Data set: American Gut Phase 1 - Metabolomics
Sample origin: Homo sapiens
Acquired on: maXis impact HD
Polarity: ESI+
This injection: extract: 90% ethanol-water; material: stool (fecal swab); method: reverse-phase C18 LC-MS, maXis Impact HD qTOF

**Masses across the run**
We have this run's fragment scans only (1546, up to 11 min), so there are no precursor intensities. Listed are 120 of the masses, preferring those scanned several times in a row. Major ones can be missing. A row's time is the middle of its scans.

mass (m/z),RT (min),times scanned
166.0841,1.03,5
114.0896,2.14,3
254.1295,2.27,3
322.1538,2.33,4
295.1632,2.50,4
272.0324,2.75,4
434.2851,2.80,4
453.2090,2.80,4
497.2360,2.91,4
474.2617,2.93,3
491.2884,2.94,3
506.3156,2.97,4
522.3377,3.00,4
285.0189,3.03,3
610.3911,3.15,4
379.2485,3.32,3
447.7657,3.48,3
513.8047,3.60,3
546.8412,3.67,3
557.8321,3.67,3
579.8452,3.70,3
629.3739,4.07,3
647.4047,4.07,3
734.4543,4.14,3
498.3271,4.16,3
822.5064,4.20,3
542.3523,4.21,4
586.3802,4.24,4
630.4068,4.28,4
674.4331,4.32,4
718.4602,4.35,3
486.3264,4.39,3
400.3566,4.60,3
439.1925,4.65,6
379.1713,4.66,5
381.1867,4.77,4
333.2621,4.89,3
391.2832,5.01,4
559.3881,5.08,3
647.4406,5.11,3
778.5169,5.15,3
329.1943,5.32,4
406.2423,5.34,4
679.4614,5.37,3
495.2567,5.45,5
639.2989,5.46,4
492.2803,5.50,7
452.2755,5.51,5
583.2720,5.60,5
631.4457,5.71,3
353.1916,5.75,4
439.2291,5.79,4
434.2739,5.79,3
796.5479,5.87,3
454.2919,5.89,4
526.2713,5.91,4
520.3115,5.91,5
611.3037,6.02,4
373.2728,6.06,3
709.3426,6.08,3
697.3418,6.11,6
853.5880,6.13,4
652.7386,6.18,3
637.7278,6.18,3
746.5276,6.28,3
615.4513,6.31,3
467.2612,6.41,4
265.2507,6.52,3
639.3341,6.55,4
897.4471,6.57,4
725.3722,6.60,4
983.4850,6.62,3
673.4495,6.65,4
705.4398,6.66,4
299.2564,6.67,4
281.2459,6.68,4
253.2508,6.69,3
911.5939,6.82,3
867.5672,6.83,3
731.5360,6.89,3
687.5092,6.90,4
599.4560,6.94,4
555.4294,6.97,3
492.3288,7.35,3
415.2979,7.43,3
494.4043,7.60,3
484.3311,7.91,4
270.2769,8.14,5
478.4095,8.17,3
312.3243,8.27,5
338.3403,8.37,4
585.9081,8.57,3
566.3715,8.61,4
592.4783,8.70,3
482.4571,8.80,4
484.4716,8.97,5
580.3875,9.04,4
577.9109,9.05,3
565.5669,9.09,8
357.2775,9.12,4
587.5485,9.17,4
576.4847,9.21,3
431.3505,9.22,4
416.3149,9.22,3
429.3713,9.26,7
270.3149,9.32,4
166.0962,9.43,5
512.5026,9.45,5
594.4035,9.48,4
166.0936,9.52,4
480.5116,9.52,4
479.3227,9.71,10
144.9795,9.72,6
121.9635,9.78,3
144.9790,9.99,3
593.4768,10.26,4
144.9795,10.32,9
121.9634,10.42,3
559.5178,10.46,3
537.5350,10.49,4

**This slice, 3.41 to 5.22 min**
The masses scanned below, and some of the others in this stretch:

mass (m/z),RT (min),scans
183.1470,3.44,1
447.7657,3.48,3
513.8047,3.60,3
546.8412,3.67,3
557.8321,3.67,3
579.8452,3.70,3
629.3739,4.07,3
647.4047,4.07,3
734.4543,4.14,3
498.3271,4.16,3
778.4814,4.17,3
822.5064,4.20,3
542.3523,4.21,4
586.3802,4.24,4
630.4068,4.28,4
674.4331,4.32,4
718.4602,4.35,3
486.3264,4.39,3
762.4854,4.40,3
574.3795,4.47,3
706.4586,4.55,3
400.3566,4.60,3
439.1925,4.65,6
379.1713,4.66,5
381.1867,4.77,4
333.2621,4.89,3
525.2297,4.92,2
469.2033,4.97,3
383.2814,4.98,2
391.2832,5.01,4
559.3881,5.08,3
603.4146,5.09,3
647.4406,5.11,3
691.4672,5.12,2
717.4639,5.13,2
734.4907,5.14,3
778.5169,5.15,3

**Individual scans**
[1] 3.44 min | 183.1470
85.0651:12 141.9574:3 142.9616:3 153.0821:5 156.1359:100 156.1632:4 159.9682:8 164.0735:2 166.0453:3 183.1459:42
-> Neutral losses: HCN to 156.1359.

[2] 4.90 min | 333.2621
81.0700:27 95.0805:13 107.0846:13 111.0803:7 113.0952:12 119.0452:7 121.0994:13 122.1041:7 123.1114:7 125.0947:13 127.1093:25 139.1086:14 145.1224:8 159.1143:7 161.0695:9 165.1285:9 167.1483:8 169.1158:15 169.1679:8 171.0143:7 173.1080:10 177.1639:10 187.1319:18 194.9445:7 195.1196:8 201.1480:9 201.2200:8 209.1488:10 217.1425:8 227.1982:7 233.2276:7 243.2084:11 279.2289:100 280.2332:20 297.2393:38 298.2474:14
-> Ion formula C18H37O5+; adduct and structure open. A better scan would help confirm this.

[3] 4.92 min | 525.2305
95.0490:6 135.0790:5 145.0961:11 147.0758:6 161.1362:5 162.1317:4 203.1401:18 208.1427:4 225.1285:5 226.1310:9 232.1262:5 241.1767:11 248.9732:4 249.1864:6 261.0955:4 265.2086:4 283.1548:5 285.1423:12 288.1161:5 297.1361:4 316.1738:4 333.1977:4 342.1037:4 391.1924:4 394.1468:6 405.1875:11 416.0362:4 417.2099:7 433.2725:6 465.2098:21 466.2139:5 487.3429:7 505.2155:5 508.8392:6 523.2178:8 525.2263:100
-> Ion formula probably C24H38NaO11+. A better scan would help confirm this.

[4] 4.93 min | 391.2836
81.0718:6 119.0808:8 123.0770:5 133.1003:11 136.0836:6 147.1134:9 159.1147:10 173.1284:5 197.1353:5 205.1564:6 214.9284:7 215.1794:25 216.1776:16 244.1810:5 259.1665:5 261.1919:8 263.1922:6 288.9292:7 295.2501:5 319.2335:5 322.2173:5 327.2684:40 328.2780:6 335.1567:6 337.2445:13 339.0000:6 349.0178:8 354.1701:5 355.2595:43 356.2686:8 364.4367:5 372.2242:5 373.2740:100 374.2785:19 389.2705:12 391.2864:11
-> Ion formula C24H39O4+; adduct and structure open. A better scan would help confirm this.
Peak formulas, by exact mass: m/z 133.1003 C10H13+; m/z 215.1794 C16H23+; m/z 327.2684 C23H35O+ (loss of CH2O2 + H2O); m/z 373.2740 C24H37O3+ (loss of H2O); m/z 391.2864 C24H39O4+ (precursor)

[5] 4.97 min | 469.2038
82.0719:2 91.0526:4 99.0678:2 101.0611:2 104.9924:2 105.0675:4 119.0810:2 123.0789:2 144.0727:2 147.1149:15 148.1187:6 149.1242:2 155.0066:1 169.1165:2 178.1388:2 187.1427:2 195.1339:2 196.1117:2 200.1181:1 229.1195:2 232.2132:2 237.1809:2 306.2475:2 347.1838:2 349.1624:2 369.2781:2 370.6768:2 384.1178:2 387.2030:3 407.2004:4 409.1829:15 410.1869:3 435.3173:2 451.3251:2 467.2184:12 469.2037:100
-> Ion formula probably C21H34NaO10+.

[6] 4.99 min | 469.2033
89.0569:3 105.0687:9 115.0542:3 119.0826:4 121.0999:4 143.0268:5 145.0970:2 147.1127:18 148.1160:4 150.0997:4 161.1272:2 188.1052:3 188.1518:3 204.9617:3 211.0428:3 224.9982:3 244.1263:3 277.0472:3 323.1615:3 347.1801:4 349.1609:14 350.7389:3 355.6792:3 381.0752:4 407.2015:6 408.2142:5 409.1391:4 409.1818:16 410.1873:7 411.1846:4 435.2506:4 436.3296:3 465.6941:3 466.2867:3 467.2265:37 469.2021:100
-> Ion formula probably C21H34NaO10+. A better scan would help confirm this.

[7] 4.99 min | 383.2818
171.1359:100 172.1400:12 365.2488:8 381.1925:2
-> Tentative formulas, best first: C23H35N4O+, score 0.18.

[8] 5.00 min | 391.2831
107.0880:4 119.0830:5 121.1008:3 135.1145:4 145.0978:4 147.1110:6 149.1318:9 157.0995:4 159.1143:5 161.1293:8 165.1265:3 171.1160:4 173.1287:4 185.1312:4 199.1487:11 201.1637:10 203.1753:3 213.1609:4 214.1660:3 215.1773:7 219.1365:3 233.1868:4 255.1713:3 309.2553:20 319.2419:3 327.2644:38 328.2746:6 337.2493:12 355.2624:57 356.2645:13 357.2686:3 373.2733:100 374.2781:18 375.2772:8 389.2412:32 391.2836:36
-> Ion formula C24H39O4+; adduct and structure open. A better scan would help confirm this.
Structure candidates for C24H38O4 [M+H]+, most likely first: 12-Ketolithocholic acid, CC(CCC(=O)O)C1CCC2C3CCC4CC(O)CCC4(C)C3CC(=O)C12C, p=0.09; CC(CCC(=O)O)C1CCC2C3CCC4CCCCC4(C)C3C(=O)C(O)C12C, p=0.04; something else, p=0.87
Peak formulas, by exact mass: m/z 149.1318 C11H17+; m/z 185.1312 C14H17+; m/z 199.1487 C15H19+; m/z 201.1637 C15H21+; m/z 309.2553 C23H33+; m/z 355.2624 C24H35O2+ (loss of 2 H2O); m/z 373.2733 C24H37O3+ (loss of H2O); m/z 391.2836 C24H39O4+ (precursor)

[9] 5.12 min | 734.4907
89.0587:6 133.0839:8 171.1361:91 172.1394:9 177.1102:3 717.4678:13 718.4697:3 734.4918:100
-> Ion formula probably C34H72NO15+. Another ion of the same compound would help confirm this.

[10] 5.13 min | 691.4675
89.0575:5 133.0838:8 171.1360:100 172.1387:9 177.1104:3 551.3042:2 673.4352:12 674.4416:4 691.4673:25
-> Ion formula probably C32H68NO14+. What was isolated is the M+1 isotope of that ion.

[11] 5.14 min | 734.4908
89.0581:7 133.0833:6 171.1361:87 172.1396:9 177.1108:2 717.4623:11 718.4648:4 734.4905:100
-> Ion formula probably C34H72NO15+. Another ion of the same compound would help confirm this.

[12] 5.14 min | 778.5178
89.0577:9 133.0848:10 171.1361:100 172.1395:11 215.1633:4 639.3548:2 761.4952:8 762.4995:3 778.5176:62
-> Ion formula probably C36H76NO16+. Another ion of the same compound would help confirm this. Much of the strong signal is not assigned to this ion.

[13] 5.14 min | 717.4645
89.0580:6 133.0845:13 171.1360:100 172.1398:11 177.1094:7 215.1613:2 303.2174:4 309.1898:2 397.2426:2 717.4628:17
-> Ion formula probably C34H69O15+. A better scan would help confirm this. Much of the strong signal is not assigned to this ion.

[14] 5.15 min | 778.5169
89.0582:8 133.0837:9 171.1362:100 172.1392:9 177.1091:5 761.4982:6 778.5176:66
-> Ion formula probably C36H76NO16+. Another ion of the same compound would help confirm this. Much of the strong signal is not assigned to this ion.

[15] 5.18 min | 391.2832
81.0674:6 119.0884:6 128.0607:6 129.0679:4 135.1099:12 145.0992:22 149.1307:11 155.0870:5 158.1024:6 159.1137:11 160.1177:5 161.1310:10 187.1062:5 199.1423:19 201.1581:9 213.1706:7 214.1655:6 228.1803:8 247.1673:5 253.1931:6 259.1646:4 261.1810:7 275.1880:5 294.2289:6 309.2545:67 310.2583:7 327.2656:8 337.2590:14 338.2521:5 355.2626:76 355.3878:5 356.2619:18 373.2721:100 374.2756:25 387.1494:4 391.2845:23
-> Ion formula C24H39O4+; adduct and structure open. A better scan would help confirm this. Much of the strong signal is not assigned to this ion.

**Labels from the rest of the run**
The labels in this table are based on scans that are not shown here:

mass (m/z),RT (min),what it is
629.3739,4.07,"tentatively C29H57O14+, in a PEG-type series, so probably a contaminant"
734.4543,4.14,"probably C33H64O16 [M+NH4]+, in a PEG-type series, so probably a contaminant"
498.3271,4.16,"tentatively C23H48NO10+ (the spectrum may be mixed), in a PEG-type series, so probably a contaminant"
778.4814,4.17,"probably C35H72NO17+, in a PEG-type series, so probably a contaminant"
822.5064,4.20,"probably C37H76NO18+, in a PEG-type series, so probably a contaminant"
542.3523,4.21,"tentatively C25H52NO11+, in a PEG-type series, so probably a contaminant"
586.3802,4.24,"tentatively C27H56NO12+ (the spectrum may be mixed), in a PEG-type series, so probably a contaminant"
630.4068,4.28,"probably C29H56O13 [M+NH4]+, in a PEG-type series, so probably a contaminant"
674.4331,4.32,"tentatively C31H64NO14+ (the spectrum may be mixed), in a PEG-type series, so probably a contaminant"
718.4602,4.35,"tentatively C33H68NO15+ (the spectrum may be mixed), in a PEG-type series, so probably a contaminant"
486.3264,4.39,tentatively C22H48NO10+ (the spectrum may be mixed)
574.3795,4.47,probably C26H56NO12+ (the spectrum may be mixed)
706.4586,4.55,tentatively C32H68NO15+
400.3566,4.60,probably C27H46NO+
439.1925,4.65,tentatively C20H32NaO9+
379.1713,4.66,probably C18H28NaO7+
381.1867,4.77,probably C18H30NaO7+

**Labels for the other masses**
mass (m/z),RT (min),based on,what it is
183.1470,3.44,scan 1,no label
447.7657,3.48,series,"probably a PEG-type polymer or detergent, one of a series 44.026 Da apart in neutral mass"
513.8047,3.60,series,"probably a PEG-type polymer or detergent, one of a series 44.026 Da apart in neutral mass"
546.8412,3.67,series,"probably a PEG-type polymer or detergent, one of a series 44.026 Da apart in neutral mass"
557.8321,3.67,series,"probably a PEG-type polymer or detergent, one of a series 44.026 Da apart in neutral mass"
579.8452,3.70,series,"probably a PEG-type polymer or detergent, one of a series 44.026 Da apart in neutral mass"
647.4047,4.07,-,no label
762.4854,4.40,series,"probably a PEG-type polymer or detergent, one of a series 44.026 Da apart in neutral mass"
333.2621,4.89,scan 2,probably C18H37O5+
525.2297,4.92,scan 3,tentatively C24H38NaO11+
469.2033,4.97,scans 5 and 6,tentatively C21H34NaO10+
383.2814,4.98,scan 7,no label
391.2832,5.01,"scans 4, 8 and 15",probably C24H39O4+
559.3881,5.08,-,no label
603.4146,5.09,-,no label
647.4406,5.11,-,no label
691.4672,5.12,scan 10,perhaps an isotope peak of C32H68NO14+
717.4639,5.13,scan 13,tentatively C34H69O15+ (the spectrum may be mixed)
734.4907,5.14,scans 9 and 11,tentatively C34H72NO15+
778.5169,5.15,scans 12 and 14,tentatively C36H76NO16+ (the spectrum may be mixed)